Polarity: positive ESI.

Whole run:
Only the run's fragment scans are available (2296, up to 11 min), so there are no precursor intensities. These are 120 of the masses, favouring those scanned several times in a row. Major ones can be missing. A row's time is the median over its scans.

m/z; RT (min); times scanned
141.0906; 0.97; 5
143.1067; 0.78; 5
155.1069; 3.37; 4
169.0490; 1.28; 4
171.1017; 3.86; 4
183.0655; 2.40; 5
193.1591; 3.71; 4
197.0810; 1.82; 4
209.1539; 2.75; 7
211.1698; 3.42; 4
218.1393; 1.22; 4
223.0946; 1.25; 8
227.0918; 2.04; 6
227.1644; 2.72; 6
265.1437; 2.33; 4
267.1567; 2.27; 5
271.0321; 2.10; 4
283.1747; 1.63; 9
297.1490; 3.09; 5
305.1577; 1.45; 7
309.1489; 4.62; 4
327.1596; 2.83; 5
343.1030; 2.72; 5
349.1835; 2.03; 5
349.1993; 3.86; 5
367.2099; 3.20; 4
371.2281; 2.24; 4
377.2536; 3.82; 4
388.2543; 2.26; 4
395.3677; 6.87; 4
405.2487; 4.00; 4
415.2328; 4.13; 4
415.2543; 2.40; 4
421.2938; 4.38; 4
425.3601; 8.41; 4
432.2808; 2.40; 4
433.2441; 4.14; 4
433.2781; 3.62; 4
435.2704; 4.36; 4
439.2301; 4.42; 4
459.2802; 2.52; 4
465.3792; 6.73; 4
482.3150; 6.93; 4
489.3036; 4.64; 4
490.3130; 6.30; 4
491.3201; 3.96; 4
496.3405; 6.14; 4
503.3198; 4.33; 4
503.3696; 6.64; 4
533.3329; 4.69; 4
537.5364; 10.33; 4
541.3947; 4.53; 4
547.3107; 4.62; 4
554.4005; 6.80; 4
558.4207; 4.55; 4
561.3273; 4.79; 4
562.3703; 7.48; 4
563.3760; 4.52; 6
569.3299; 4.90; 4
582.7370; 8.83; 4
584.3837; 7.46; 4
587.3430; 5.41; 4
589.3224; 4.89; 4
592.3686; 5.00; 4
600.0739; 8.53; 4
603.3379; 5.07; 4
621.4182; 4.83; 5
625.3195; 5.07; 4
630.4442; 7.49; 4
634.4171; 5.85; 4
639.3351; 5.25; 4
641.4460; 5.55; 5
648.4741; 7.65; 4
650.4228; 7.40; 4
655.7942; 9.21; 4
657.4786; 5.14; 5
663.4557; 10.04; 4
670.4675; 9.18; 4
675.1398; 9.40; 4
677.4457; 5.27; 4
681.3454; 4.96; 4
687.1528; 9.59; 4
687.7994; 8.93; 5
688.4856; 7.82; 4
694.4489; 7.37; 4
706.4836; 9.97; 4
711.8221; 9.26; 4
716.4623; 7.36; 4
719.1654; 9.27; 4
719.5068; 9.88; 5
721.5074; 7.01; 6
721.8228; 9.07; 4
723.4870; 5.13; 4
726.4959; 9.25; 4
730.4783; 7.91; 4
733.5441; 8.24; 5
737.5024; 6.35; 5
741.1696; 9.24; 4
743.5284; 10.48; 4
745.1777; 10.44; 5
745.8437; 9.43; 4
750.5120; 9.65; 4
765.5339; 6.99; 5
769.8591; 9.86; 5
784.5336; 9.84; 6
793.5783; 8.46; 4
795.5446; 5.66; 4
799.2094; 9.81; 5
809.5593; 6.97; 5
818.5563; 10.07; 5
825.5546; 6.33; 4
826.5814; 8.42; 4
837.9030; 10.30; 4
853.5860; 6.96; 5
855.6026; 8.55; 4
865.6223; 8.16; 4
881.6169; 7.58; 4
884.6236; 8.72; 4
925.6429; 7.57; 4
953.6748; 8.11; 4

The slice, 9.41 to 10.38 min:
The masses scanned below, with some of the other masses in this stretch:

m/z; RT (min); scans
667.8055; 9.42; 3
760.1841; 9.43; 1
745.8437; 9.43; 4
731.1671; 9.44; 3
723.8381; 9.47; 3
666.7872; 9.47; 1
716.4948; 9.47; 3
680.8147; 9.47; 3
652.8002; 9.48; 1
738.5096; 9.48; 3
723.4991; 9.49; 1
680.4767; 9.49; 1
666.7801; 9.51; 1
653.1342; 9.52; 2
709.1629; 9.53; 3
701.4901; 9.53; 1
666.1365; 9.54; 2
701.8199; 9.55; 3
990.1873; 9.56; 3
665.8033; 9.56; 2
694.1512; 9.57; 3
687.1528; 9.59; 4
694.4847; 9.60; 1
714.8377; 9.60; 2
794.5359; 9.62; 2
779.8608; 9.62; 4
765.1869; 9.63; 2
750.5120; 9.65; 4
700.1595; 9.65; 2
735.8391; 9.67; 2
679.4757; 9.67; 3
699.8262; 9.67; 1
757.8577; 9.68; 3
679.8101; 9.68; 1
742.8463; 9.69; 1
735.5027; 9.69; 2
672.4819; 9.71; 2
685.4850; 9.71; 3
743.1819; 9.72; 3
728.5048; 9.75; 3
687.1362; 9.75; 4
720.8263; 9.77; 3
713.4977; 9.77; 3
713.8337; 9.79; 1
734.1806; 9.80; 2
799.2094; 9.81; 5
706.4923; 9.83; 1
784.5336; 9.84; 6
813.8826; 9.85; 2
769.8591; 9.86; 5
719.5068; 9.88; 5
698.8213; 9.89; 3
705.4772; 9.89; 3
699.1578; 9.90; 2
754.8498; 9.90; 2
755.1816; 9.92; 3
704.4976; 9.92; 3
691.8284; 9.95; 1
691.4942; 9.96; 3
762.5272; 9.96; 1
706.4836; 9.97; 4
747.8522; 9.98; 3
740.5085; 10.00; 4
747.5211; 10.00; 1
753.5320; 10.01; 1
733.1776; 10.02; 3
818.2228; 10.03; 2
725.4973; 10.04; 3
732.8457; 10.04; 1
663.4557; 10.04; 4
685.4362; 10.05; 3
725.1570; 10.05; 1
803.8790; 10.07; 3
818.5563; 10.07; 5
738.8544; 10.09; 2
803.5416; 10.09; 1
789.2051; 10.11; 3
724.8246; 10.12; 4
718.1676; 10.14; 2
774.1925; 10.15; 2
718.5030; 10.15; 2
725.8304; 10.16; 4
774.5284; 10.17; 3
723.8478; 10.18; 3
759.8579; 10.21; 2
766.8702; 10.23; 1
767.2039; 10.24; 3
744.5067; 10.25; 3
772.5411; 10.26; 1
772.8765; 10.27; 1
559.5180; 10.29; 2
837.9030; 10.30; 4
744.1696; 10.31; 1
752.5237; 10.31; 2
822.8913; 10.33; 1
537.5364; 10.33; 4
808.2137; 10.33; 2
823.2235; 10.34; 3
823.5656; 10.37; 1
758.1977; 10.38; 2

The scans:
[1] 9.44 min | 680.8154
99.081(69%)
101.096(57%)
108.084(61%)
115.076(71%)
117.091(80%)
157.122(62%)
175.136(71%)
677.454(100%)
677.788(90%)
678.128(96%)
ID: Small ions: 117.091 C6H13O2+, 101.096 C6H13O+, 99.081 C6H11O+.

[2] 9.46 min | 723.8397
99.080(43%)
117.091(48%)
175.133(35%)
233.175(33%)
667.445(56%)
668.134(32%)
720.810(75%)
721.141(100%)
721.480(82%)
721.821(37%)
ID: Small ions: 117.091 C6H13O2+, 99.080 C6H11O+.

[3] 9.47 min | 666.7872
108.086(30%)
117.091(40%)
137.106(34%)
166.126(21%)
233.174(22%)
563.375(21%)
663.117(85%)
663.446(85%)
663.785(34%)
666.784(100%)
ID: Small ions: 137.106 C8H13N2+, 117.091 C6H13O2+.

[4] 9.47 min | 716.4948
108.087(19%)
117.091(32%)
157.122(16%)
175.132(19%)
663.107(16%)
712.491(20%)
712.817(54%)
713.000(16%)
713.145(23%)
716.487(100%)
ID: Small ions: 117.091 C6H13O2+.

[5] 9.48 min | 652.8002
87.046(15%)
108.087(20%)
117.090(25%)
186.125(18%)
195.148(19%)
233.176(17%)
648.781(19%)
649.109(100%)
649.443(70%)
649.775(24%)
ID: Not annotated.

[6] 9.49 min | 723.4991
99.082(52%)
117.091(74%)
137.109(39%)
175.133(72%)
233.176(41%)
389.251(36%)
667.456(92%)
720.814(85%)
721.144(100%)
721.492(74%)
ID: Small ions: 117.091 C6H13O2+.

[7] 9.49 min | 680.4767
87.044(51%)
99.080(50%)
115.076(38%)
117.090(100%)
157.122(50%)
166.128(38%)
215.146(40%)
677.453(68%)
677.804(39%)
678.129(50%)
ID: Small ions: 115.076 C6H11O2+, 87.044 C4H7O2+.

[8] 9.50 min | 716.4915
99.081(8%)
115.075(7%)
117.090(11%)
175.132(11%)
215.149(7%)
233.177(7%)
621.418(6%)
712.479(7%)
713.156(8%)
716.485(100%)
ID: Small ions: 115.075 C6H11O2+, 99.081 C6H11O+.

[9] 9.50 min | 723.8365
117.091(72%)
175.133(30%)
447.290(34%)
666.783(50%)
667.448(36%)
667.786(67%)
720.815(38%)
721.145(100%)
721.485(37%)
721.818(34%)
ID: No annotation.

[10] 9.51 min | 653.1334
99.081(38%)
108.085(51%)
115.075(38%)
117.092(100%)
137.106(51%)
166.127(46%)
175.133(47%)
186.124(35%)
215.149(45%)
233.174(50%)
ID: Small ions: 115.075 C6H11O2+.

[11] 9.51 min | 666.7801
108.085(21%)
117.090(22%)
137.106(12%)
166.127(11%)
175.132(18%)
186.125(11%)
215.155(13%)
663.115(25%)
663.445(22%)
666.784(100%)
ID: Not annotated.

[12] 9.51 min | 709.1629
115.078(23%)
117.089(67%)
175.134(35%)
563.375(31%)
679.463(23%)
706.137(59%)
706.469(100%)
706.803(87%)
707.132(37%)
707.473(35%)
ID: Not annotated.

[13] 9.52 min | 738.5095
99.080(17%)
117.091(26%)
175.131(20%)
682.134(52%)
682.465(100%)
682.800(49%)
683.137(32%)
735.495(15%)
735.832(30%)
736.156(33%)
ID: Small ions: 117.091 C6H13O2+.

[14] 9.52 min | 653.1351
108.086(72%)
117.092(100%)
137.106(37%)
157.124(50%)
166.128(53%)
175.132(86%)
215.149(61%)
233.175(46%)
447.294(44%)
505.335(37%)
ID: Small ions: 117.092 C6H13O2+.

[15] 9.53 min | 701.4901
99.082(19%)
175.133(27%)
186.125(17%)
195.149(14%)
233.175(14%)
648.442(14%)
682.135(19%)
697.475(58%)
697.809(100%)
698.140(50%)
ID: Unassigned.

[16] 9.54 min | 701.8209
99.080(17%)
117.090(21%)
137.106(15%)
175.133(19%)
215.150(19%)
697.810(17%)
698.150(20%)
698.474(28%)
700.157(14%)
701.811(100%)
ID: Small ions: 137.106 C8H13N2+.

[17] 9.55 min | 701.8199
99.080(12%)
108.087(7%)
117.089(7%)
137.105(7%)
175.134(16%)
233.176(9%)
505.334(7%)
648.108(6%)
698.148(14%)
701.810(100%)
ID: Small ions: 99.080 C6H11O+.

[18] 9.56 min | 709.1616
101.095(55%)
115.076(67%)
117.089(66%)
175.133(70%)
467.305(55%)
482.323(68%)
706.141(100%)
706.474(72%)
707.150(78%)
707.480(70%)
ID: Small ions: 115.076 C6H11O2+.

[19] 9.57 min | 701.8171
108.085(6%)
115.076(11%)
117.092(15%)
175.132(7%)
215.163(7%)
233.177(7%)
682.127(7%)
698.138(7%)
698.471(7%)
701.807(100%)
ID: Unassigned.

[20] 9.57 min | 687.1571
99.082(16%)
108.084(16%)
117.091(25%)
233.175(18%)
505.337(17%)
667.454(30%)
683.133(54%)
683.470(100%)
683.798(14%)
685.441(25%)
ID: Small ions: 117.091 C6H13O2+.

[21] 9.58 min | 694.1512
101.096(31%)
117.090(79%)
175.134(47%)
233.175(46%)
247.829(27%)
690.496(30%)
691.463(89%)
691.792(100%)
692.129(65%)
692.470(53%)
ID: Small ions: 101.096 C6H13O+.

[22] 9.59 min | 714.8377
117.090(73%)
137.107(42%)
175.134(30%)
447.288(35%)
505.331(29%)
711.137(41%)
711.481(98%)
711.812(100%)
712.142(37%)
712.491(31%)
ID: Small ions: 137.107 C8H13N2+.

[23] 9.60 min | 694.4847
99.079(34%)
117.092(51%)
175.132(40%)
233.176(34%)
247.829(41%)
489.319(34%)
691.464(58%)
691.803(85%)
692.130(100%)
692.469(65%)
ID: Unknown.

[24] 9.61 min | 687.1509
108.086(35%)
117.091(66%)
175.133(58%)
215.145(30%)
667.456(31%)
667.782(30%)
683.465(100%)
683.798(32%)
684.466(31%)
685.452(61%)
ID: Small ions: 117.091 C6H13O2+.

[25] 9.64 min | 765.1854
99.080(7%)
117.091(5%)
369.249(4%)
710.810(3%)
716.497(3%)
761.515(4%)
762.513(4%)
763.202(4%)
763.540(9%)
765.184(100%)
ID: Tentative composition C32H38NaO20+.

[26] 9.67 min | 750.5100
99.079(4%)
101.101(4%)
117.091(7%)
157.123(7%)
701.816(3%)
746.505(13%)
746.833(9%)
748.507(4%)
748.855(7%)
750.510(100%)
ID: Small ions: 117.091 C6H13O2+.

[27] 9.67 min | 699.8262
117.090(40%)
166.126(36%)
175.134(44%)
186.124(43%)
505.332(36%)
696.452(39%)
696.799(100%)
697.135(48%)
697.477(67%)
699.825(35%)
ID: Unassigned.

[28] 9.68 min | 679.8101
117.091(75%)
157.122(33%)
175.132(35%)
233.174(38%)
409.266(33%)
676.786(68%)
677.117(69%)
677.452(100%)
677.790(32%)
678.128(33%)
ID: Small ions: 157.122 C9H17O2+, 117.091 C6H13O2+.

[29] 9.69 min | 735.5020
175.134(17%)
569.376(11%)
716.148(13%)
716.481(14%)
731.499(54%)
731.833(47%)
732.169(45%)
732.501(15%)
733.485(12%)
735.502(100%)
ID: Tentative composition C42H71O10+. A better scan would help confirm this.

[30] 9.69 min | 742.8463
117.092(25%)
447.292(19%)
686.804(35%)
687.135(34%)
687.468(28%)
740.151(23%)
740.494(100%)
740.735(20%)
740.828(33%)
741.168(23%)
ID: Unknown.

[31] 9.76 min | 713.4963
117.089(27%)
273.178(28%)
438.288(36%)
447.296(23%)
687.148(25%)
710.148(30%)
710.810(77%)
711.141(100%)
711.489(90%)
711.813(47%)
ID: No confident match or formula.

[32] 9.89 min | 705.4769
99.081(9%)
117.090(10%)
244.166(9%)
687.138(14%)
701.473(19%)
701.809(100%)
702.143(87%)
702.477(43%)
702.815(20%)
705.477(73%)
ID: Small ions: 99.081 C6H11O+.

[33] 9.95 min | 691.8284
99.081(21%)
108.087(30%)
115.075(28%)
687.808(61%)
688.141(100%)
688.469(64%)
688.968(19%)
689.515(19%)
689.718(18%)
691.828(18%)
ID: Small ions: 99.081 C6H11O+.

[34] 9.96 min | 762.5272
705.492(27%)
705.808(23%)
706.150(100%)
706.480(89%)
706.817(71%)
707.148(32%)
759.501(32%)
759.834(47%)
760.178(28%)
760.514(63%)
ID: Tentative composition C40H77NO10P+. A better scan would help confirm this.

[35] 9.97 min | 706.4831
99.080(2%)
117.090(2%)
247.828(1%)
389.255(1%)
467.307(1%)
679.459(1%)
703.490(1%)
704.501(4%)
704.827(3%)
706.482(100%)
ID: Small ions: 99.080 C6H11O+.

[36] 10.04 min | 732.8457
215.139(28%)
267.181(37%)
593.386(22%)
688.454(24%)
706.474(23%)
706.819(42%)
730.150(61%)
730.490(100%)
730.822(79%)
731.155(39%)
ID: No annotation.

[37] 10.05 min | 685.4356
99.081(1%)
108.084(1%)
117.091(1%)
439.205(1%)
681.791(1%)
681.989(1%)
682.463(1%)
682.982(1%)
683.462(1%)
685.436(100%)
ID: Ion formula C42H63NaO4P+; adduct and structure open. Another ion of the same compound would help confirm this.

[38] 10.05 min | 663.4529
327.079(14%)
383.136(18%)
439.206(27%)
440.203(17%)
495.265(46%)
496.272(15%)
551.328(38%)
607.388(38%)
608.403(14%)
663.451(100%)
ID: [M+H]+ of C42H63O4P, probably Tris(2,4-di-tert-butylphenyl)phosphate, CC(C)(C)c1ccc(OP(=O)(Oc2ccc(C(C)(C)C)cc2C(C)(C)C)Oc2ccc(C(C)(C)C)cc2C(C)(C)C)c(C(C)(C)C)c1. Class: Organic phosphoric acids and derivatives.
Annotated peaks: m/z 495.265 C30H40O4P+; m/z 496.272 C30H41O4P+•; m/z 551.328 C34H48O4P+; m/z 607.388 C38H56O4P+ loss of C4H8; m/z 663.451 precursor
Ranked candidates for C42H63O4P [M+H]+: 80% Tris(2,4-di-tert-butylphenyl)phosphate, CC(C)(C)c1ccc(OP(=O)(Oc2ccc(C(C)(C)C)cc2C(C)(C)C)Oc2ccc(C(C)(C)C)cc2C(C)(C)C)c(C(C)(C)C)c1; 20% something else

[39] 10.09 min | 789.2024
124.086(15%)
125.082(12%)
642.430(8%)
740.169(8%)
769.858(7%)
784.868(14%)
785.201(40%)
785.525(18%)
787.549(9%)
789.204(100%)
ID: Small ions: 125.082 C5H9N4+, 124.086 C6H10N3+.

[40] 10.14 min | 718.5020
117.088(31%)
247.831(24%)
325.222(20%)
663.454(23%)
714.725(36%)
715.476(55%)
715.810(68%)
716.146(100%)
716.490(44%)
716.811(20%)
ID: Tentative composition C38H73NO9P+.

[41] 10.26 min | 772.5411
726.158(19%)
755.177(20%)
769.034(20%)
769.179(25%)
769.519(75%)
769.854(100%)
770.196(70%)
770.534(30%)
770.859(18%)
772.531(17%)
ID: Unassigned.

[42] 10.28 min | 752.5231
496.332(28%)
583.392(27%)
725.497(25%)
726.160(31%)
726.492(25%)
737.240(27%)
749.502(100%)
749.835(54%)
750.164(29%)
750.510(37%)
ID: Tentative composition C42H75NO8P+. A better scan would help confirm this.

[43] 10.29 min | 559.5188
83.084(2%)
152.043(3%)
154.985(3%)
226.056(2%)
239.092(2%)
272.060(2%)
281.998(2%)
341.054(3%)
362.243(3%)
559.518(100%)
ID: Tentative composition C34H68N2NaO2+. Another ion of the same compound would help confirm this.

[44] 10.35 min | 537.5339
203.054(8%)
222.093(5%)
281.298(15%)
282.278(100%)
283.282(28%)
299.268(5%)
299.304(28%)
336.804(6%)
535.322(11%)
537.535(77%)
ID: Tentative composition C34H69N2O2+. A better scan would help confirm this.
Annotated peaks: m/z 282.278 C18H36NO+; m/z 299.268 C17H35N2O2+; m/z 537.535 precursor
Ranked candidates for C34H68N2O2 [M+H]+: 33% N-[2-(hexadecanoylamino)ethyl]hexadecanamide, CCCCCCCCCCCCCCCC(=O)NCCNC(=O)CCCCCCCCCCCCCCC; 5% 2-hexyl-N-[2-(2-hexyldecanoylamino)ethyl]decanamide, CCCCCCCCC(CCCCCC)C(=O)NCCNC(=O)C(CCCCCC)CCCCCCCC; 62% something else

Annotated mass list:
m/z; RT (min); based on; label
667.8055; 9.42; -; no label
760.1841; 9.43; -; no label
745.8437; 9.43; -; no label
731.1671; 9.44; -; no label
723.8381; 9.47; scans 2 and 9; no label
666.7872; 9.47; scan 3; no label
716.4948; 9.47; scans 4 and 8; no label
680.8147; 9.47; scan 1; no label
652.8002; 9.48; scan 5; no label
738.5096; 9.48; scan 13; no label
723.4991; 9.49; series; likely a PEG-type polymer or detergent, one of a series 44.026 Da apart in neutral mass
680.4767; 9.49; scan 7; no label
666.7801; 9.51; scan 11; no label
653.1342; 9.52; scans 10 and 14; no label
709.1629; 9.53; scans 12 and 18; no label
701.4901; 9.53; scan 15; no label
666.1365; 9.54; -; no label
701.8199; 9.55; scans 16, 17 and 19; no label
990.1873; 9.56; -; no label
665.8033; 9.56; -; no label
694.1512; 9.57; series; likely a PEG-type polymer or detergent, one of a series 44.026 Da apart in neutral mass
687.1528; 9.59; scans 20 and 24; no label
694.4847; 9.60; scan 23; no label
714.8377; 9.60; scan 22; no label
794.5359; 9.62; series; likely a PEG-type polymer or detergent, one of a series 44.026 Da apart in neutral mass
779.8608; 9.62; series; likely a PEG-type polymer or detergent, one of a series 44.026 Da apart in neutral mass
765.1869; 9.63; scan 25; tentatively C32H38NaO20+, in a PEG-type series, so probably a contaminant
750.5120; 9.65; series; likely a PEG-type polymer or detergent, one of a series 44.026 Da apart in neutral mass
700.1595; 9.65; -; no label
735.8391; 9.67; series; likely a PEG-type polymer or detergent, one of a series 44.026 Da apart in neutral mass
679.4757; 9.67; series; likely a PEG-type polymer or detergent, one of a series 44.026 Da apart in neutral mass
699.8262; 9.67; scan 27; no label
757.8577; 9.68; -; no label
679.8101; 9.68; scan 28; no label
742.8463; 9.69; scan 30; no label
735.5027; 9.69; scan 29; tentatively C42H71O10+
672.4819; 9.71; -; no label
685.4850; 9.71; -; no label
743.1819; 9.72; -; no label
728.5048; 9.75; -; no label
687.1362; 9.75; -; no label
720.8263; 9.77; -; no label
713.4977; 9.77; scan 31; no label
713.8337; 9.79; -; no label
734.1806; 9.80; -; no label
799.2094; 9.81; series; likely a PEG-type polymer or detergent, one of a series 44.026 Da apart in neutral mass
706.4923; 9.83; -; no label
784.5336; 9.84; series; likely a PEG-type polymer or detergent, one of a series 44.026 Da apart in neutral mass
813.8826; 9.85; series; likely a PEG-type polymer or detergent, one of a series 44.026 Da apart in neutral mass
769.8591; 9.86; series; likely a PEG-type polymer or detergent, one of a series 44.026 Da apart in neutral mass
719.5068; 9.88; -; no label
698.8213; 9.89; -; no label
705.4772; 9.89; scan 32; no label
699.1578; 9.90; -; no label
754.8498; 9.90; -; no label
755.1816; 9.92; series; likely a PEG-type polymer or detergent, one of a series 44.026 Da apart in neutral mass
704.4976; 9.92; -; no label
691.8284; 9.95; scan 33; no label
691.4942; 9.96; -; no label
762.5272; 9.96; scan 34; tentatively C40H77NO10P+
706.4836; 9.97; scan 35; no label
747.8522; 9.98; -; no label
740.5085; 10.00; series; likely a PEG-type polymer or detergent, one of a series 44.026 Da apart in neutral mass
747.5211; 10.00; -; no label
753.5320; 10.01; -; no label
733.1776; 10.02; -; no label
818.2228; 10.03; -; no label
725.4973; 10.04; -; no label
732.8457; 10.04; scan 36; no label
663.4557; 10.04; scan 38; likely Tris(2,4-di-tert-butylphenyl)phosphate, C42H63O4P [M+H]+, usually a lab contaminant
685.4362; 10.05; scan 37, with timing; probably [M+Na]+ of the molecule that gives 663.4557 (likely Tris(2,4-di-tert-butylphenyl)phosphate), usually a lab contaminant
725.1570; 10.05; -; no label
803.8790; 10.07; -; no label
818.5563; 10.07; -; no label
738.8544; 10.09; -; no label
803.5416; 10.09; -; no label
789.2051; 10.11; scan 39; no label
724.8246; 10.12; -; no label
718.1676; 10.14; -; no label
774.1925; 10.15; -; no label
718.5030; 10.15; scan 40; tentatively C38H73NO9P+
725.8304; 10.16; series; likely a PEG-type polymer or detergent, one of a series 44.026 Da apart in neutral mass
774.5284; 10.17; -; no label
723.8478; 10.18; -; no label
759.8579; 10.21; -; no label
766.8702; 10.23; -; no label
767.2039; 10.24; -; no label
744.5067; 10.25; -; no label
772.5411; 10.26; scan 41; no label
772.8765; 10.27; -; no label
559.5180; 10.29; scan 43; tentatively C34H68N2NaO2+
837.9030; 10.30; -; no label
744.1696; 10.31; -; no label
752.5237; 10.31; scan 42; tentatively C42H75NO8P+
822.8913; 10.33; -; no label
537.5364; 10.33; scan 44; tentatively C34H69N2O2+
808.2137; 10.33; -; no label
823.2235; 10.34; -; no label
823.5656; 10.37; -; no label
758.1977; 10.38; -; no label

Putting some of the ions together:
- At 10.04 min, 2 masses probably come from one molecule, likely Tris(2,4-di-tert-butylphenyl)phosphate (C42H63O4P), usually a lab contaminant: 663.4557 [M+H]+ and 685.4362 [M+Na]+.